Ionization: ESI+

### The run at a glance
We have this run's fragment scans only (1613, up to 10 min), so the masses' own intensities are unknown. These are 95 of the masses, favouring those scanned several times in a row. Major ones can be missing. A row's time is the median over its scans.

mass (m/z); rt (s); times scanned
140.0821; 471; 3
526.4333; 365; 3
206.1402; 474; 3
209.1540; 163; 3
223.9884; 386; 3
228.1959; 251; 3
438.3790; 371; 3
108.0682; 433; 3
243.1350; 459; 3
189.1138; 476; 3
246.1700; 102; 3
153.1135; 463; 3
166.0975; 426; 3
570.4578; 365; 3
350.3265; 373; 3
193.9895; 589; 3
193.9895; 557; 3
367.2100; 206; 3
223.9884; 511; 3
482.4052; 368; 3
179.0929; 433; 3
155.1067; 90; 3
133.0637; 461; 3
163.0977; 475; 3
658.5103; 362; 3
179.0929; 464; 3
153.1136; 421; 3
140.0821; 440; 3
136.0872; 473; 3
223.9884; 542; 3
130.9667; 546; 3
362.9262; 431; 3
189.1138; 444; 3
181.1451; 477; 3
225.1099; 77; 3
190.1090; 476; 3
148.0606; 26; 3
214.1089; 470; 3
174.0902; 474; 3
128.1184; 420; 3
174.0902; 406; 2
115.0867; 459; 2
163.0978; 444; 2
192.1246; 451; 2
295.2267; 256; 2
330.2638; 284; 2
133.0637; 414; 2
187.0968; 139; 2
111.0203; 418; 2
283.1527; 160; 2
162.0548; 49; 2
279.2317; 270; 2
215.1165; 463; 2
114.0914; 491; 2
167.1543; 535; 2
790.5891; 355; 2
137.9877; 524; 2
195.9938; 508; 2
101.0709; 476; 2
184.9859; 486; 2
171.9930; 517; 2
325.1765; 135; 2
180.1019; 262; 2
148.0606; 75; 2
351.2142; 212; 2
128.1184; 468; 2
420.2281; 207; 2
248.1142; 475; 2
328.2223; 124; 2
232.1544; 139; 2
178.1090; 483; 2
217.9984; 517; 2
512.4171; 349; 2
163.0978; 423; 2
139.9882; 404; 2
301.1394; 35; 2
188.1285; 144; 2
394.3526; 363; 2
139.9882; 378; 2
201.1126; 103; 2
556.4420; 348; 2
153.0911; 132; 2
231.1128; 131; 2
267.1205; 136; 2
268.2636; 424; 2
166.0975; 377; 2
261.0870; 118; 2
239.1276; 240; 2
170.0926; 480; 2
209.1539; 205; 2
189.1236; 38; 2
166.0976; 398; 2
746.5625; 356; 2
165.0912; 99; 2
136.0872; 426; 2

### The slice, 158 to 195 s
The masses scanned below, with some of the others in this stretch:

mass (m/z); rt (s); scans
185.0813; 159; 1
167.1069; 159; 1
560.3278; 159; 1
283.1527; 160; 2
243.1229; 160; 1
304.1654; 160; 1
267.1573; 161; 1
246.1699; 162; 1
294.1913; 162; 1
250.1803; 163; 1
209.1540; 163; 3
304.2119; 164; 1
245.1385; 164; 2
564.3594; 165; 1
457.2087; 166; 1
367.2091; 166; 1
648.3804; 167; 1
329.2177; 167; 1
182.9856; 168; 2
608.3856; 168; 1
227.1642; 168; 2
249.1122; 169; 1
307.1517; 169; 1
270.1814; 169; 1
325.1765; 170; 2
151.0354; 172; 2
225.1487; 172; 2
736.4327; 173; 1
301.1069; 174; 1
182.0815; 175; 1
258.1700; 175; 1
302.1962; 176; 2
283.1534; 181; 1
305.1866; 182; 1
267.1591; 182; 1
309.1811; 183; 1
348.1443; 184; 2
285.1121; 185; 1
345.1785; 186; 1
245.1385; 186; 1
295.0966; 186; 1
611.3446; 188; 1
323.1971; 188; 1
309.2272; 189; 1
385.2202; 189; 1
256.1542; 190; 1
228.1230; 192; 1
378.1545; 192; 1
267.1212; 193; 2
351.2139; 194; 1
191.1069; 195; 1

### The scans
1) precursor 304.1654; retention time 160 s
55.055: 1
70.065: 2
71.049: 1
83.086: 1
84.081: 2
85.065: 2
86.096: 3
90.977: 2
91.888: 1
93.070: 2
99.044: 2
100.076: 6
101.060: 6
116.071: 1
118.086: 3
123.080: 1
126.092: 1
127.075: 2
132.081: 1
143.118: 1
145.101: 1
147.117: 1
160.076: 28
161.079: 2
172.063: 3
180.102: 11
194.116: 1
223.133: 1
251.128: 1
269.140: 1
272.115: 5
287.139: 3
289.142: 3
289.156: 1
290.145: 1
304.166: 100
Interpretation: The ion is C16H22N3O3+.
Peak formulas, by exact mass:
55.055 = C4H7+
70.065 = C4H8N+
71.049 = C4H7O+
84.081 = C5H10N+
85.065 = C5H9O+
86.096 = C5H12N+
93.070 = C7H9+
99.044 = C5H7O2+
100.076 = C5H10NO+
101.060 = C5H9O2+
116.071 = C5H10NO2+
118.086 = C5H12NO2+
123.080 = C8H11O+
127.075 = C7H11O2+
143.118 = C7H15N2O+
147.117 = C11H15+
160.076 = C10H10NO+
180.102 = C10H14NO2+
223.133 = C13H19O3+
272.115 = C15H16N2O3+•
287.139 = C16H19N2O3+
289.142 = C15H19N3O3+•
304.166 = C16H22N3O3+ (precursor)

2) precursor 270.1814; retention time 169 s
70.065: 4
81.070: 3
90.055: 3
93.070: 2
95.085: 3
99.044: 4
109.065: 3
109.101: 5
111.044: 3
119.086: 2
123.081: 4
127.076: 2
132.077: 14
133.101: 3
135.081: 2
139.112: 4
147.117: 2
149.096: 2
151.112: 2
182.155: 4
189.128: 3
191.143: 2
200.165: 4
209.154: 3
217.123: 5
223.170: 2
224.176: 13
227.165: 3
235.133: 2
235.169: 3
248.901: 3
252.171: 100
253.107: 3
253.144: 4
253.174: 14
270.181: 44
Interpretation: C13H24N3O3+; most likely C13H23N3O3 as [M+H]+. No structure assigned.
Peak formulas, by exact mass:
99.044 = C5H7O2+
109.101 = C8H13+
132.077 = C4H10N3O2+
139.112 = C9H15O+
224.176 = C12H22N3O+
252.171 = C13H22N3O2+
270.181 = C13H24N3O3+ (precursor)

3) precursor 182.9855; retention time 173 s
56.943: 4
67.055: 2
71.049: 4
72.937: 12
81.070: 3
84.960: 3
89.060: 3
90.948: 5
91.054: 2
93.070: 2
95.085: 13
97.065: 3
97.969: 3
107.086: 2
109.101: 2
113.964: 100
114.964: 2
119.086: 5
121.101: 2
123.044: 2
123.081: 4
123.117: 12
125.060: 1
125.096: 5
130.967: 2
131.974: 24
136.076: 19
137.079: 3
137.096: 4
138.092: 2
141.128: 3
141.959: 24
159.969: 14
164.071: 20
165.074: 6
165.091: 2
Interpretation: Likely inorganic or metal-containing ion.

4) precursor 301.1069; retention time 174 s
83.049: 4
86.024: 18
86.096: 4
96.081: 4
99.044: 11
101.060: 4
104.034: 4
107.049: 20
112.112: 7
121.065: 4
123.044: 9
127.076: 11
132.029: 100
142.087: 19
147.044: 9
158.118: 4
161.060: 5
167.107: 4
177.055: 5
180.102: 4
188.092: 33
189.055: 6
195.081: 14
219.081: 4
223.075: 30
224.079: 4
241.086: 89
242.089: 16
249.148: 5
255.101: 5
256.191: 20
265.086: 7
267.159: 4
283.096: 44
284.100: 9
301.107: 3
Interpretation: Tentative composition C17H17O5+.
Peak formulas, by exact mass:
99.044 = C5H7O2+
101.060 = C5H9O2+
107.049 = C7H7O+
123.044 = C7H7O2+
127.076 = C7H11O2+
147.044 = C9H7O2+
161.060 = C10H9O2+
177.055 = C10H9O3+
189.055 = C11H9O3+
195.081 = C14H11O+
223.075 = C15H11O2+
241.086 = C15H13O3+
255.101 = C16H15O3+
265.086 = C17H13O3+
283.096 = C17H15O4+
301.107 = C17H17O5+ (precursor)

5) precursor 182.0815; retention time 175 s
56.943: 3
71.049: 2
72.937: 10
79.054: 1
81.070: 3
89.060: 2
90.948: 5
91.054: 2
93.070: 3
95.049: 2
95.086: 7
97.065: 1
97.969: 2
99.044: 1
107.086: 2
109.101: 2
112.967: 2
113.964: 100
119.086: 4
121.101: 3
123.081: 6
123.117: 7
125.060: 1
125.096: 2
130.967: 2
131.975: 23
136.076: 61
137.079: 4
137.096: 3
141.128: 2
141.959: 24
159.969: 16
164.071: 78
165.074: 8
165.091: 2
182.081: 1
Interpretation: C9H12NO3+; most likely C9H11NO3 as [M+H]+. No structure assigned. Much of the strong signal is not assigned to this ion.

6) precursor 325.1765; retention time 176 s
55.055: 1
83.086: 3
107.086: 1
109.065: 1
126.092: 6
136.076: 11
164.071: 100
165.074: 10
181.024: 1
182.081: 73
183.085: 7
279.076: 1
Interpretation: Tentative composition C16H25N2O5+. The call may need more than this one scan.
Peak formulas, by exact mass:
126.092 = C7H12NO+
136.076 = C8H10NO+
164.071 = C9H10NO2+
182.081 = C9H12NO3+

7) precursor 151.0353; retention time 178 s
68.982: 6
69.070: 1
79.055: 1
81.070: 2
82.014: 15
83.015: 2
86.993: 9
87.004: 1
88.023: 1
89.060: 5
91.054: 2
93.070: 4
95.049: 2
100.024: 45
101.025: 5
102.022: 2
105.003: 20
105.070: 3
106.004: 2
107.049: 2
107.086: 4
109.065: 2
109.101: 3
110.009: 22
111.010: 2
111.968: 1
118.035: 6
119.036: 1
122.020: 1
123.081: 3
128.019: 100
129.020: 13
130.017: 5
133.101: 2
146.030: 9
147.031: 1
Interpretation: Reads as magnesium adduct ion (MgC5H7N2O2+).

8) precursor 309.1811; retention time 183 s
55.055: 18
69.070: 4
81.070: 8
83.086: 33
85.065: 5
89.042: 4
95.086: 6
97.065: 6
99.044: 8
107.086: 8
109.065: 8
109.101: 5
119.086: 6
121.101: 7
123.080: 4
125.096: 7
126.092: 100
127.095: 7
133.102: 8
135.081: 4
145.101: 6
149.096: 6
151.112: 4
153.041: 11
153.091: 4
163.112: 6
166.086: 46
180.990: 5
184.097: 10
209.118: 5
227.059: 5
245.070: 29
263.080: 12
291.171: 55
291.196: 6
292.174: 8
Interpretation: Tentative composition C16H25N2O4+. This scan alone may not settle the call.
Peak formulas, by exact mass:
55.055 = C4H7+
69.070 = C5H9+
81.070 = C6H9+
83.086 = C6H11+
85.065 = C5H9O+
95.086 = C7H11+
97.065 = C6H9O+
99.044 = C5H7O2+
107.086 = C8H11+
109.065 = C7H9O+
109.101 = C8H13+
119.086 = C9H11+
121.101 = C9H13+
123.080 = C8H11O+
125.096 = C8H13O+
126.092 = C7H12NO+
133.102 = C10H13+
135.081 = C9H11O+
145.101 = C11H13+
149.096 = C10H13O+
163.112 = C11H15O+
166.086 = C9H12NO2+
184.097 = C9H14NO3+
209.118 = C12H17O3+
291.171 = C16H23N2O3+

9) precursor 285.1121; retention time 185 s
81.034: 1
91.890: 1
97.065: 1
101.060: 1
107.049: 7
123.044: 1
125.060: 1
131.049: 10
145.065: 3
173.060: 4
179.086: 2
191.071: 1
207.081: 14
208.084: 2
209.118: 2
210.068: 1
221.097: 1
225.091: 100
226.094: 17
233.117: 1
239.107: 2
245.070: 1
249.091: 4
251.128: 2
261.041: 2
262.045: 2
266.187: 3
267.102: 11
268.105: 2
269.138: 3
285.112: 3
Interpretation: C17H17O4+; most likely C17H16O4 as [M+H]+. No structure assigned.
Peak formulas, by exact mass:
107.049 = C7H7O+
131.049 = C9H7O+
173.060 = C11H9O2+
207.081 = C15H11O+
225.091 = C15H13O2+
267.102 = C17H15O3+
285.112 = C17H17O4+ (precursor)

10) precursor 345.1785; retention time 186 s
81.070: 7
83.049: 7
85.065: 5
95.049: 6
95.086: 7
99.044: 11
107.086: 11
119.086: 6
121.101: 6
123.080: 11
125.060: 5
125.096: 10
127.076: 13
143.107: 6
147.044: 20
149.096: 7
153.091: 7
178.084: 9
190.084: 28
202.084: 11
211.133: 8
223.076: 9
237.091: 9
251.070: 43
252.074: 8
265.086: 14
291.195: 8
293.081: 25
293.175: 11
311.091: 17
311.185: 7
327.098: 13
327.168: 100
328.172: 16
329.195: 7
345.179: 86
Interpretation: Tentative composition C17H26N2NaO4+.
Peak formulas, by exact mass:
81.070 = C6H9+
83.049 = C5H7O+
85.065 = C5H9O+
95.049 = C6H7O+
95.086 = C7H11+
99.044 = C5H7O2+
107.086 = C8H11+
119.086 = C9H11+
121.101 = C9H13+
123.080 = C8H11O+
125.060 = C7H9O2+
125.096 = C8H13O+
127.076 = C7H11O2+
143.107 = C8H15O2+
147.044 = C9H7O2+
149.096 = C10H13O+
153.091 = C9H13O2+
178.084 = C8H13NNaO2+
190.084 = C9H13NNaO2+
202.084 = C10H13NNaO2+
211.133 = C12H19O3+
293.175 = C17H25O4+
327.168 = C17H24N2NaO3+
345.179 = C17H26N2NaO4+ (precursor)

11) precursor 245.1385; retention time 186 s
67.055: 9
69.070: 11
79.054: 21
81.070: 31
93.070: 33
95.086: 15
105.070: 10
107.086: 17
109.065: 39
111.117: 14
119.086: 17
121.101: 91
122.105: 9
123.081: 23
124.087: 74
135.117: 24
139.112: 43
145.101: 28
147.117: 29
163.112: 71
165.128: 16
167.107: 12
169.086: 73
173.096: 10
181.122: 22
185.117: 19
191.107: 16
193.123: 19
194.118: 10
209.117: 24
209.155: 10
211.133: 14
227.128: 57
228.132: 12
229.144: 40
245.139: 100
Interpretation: Tentative composition C12H21O5+.
Peak formulas, by exact mass:
67.055 = C5H7+
69.070 = C5H9+
79.054 = C6H7+
81.070 = C6H9+
93.070 = C7H9+
95.086 = C7H11+
105.070 = C8H9+
107.086 = C8H11+
109.065 = C7H9O+
111.117 = C8H15+
119.086 = C9H11+
121.101 = C9H13+
123.081 = C8H11O+
135.117 = C10H15+
139.112 = C9H15O+
145.101 = C11H13+
147.117 = C11H15+
163.112 = C11H15O+
165.128 = C11H17O+
167.107 = C10H15O2+
169.086 = C9H13O3+
173.096 = C12H13O+
181.122 = C11H17O2+
185.117 = C10H17O3+
191.107 = C12H15O2+
209.117 = C12H17O3+
227.128 = C12H19O4+
245.139 = C12H21O5+ (precursor)

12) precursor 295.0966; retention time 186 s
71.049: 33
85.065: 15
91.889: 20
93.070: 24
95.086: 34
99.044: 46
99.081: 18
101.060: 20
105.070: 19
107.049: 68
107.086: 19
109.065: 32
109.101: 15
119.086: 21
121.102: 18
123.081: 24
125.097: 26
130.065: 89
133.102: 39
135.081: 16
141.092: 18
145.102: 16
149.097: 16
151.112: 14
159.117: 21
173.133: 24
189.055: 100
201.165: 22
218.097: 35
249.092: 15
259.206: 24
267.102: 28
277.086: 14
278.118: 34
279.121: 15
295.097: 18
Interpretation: Tentative composition C18H15O4+.

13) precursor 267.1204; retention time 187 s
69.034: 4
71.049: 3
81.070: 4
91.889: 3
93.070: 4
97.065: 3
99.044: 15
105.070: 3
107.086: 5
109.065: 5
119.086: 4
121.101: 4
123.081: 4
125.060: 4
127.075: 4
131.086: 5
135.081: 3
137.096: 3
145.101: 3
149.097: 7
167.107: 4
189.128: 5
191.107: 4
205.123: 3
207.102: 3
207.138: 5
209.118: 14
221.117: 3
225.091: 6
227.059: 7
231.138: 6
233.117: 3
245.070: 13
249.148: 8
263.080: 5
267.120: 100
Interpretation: C12H20NaO5+; most likely C12H20O5 as [M+Na]+. No structure assigned.
Peak formulas, by exact mass:
69.034 = C4H5O+
71.049 = C4H7O+
81.070 = C6H9+
93.070 = C7H9+
97.065 = C6H9O+
99.044 = C5H7O2+
105.070 = C8H9+
107.086 = C8H11+
109.065 = C7H9O+
119.086 = C9H11+
121.101 = C9H13+
123.081 = C8H11O+
125.060 = C7H9O2+
127.075 = C7H11O2+
131.086 = C10H11+
135.081 = C9H11O+
137.096 = C9H13O+
145.101 = C11H13+
149.097 = C10H13O+
167.107 = C10H15O2+
191.107 = C12H15O2+
207.102 = C12H15O3+
209.118 = C12H17O3+
267.120 = C12H20NaO5+ (precursor)

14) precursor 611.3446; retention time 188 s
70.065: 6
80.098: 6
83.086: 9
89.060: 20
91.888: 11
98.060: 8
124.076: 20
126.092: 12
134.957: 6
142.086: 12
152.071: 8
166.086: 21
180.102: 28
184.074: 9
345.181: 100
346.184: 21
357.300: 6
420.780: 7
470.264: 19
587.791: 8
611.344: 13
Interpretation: C33H47N4O7+; most likely C33H46N4O7 as [M+H]+. No structure assigned.
Ranked candidates for C33H46N4O7 [M+H]+:
CCC1C(C=C2NC(Cc3[nH]c(CC4NC(=O)C(C(C)O)=C4C)c(C)c3CCC(=O)O)=C(CCC(=O)O)C2C)NC(=O)C1C (0.09)
CCC1C(CC2=NC(Cc3[nH]c(CC4NC(=O)C(CCO)=C4C)c(C)c3CCC(=O)O)C(CCC(=O)O)=C2C)NC(=O)C1C (in silico) (0.07)
CCC1=C(C)C(Cc2[nH]c(Cc3[nH]c(CC4NC(=O)C(C)C4CCO)c(C)c3CCC(=O)O)c(CCC(=O)O)c2C)NC1=O (in silico) (0.04)
none of these (0.80)
Peak formulas, by exact mass:
70.065 = C4H8N+
83.086 = C6H11+
98.060 = C5H8NO+
124.076 = C7H10NO+
126.092 = C7H12NO+
142.086 = C7H12NO2+
152.071 = C8H10NO2+
166.086 = C9H12NO2+
180.102 = C10H14NO2+
345.181 = C19H25N2O4+
470.264 = C26H36N3O5+
611.344 = C33H47N4O7+ (precursor)

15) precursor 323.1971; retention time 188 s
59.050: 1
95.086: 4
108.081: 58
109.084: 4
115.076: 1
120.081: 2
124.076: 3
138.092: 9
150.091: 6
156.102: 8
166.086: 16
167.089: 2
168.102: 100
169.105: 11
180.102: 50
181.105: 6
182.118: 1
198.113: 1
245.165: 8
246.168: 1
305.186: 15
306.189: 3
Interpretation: Tentative composition C17H27N2O4+.
Peak formulas, by exact mass:
108.081 = C7H10N+
138.092 = C8H12NO+
150.091 = C9H12NO+
156.102 = C8H14NO2+
166.086 = C9H12NO2+
168.102 = C9H14NO2+
180.102 = C10H14NO2+
245.165 = C15H21N2O+
305.186 = C17H25N2O3+

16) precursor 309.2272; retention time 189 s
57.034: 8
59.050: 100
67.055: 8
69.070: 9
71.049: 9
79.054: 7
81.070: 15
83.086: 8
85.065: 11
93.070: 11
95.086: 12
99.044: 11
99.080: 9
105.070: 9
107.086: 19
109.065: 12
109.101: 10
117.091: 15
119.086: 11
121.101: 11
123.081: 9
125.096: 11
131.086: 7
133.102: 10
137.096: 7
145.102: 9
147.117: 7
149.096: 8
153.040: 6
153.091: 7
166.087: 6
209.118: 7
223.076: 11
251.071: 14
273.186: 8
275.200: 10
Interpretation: Tentative composition C15H33O6+.
Peak formulas, by exact mass:
57.034 = C3H5O+
59.050 = C3H7O+
67.055 = C5H7+
69.070 = C5H9+
71.049 = C4H7O+
79.054 = C6H7+
81.070 = C6H9+
83.086 = C6H11+
85.065 = C5H9O+
93.070 = C7H9+
95.086 = C7H11+
99.044 = C5H7O2+
99.080 = C6H11O+
105.070 = C8H9+
107.086 = C8H11+
109.065 = C7H9O+
109.101 = C8H13+
117.091 = C6H13O2+
119.086 = C9H11+
121.101 = C9H13+
123.081 = C8H11O+
125.096 = C8H13O+
131.086 = C10H11+
133.102 = C10H13+
137.096 = C9H13O+
145.102 = C11H13+
147.117 = C11H15+
149.096 = C10H13O+
153.040 = C4H9O6+
153.091 = C9H13O2+

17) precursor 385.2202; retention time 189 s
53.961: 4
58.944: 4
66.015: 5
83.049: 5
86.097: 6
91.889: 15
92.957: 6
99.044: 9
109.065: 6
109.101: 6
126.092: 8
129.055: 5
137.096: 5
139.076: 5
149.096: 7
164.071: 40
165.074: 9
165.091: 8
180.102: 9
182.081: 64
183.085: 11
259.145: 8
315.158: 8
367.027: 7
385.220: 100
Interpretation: Tentative composition C18H34NaO7+. This ion alone may not settle the call.

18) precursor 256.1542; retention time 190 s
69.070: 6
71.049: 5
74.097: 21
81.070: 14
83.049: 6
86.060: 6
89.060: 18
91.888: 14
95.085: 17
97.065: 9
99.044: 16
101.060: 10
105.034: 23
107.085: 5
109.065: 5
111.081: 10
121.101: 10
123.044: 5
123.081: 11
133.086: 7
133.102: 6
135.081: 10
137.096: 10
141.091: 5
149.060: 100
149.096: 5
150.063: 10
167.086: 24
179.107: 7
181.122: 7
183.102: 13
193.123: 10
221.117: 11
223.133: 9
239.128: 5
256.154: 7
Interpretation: The ion is C13H22NO4+. Likely class: Benzene and substituted derivatives.
Peak formulas, by exact mass:
69.070 = C5H9+
71.049 = C4H7O+
81.070 = C6H9+
83.049 = C5H7O+
89.060 = C4H9O2+
95.085 = C7H11+
97.065 = C6H9O+
99.044 = C5H7O2+
101.060 = C5H9O2+
105.034 = C7H5O+
107.085 = C8H11+
109.065 = C7H9O+
111.081 = C7H11O+
121.101 = C9H13+
123.044 = C7H7O2+
123.081 = C8H11O+
133.086 = C6H13O3+
133.102 = C10H13+
135.081 = C9H11O+
137.096 = C9H13O+
141.091 = C8H13O2+
149.096 = C10H13O+
167.086 = C13H11+
179.107 = C11H15O2+
181.122 = C11H17O2+
183.102 = C10H15O3+
193.123 = C12H17O2+
221.117 = C13H17O3+
239.128 = C13H19O4+
256.154 = C13H22NO4+ (precursor)

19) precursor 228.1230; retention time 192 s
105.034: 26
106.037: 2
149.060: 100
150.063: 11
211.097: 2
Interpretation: [M+NH4]+ of C11H14O4, probably 2-(2-Hydroxyethoxy)ethyl benzoate, O=C(OCCOCCO)c1ccccc1. Likely class: Benzene and substituted derivatives.
Ranked candidates for C11H14O4 [M+NH4]+:
2-(2-Hydroxyethoxy)ethyl benzoate, O=C(OCCOCCO)c1ccccc1 (0.82)
none of these (0.18)
Peak formulas, by exact mass:
105.034 = C7H5O+ benzoyl
149.060 = C9H9O2+ (piece *CCOC(=O)c1ccccc1)

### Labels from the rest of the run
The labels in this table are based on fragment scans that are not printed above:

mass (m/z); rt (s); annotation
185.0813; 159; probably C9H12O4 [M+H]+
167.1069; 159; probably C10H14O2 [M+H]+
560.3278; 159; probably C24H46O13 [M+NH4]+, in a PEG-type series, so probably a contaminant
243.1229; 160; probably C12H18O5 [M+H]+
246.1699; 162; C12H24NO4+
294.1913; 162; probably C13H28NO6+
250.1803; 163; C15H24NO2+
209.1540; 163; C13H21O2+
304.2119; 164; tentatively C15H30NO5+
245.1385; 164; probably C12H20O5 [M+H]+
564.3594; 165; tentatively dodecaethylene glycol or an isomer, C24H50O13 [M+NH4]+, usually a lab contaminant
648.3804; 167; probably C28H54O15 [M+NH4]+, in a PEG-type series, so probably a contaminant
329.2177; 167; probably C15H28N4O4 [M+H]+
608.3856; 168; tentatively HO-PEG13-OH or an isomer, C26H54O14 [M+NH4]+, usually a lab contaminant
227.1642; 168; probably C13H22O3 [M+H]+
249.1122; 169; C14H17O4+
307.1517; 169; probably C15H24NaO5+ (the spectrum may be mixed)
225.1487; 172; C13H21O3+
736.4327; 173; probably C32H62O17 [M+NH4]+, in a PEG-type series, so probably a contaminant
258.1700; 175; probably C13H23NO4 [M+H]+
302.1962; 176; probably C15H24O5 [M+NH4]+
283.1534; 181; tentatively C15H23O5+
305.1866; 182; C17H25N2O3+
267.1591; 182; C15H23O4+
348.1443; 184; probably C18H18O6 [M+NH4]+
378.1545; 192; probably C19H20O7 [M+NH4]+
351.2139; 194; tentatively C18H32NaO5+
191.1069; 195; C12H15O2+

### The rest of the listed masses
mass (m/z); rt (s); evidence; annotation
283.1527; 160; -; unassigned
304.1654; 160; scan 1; C16H22N3O3+
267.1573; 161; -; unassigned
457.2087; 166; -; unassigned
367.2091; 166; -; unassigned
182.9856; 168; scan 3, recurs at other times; probably an inorganic or metal-containing ion (perhaps background, or a peak's tail)
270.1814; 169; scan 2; probably C13H23N3O3 [M+H]+
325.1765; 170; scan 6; tentatively C16H25N2O5+
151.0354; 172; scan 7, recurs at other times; probably a magnesium adduct ion (perhaps background, or a peak's tail)
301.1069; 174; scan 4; tentatively C17H17O5+
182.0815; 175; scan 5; probably C9H11NO3 [M+H]+ (the spectrum may be mixed)
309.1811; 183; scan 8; tentatively C16H25N2O4+
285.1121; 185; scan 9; probably C17H16O4 [M+H]+
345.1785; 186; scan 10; tentatively C17H26N2NaO4+
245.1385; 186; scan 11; tentatively C12H21O5+
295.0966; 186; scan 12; tentatively C18H15O4+
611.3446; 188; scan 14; probably C33H46N4O7 [M+H]+
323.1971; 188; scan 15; tentatively C17H27N2O4+
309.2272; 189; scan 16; tentatively C15H33O6+
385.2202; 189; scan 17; tentatively C18H34NaO7+
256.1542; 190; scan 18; C13H22NO4+
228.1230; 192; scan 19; likely 2-(2-Hydroxyethoxy)ethyl benzoate, C11H14O4 [M+NH4]+, usually a lab contaminant
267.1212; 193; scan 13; probably C12H20O5 [M+Na]+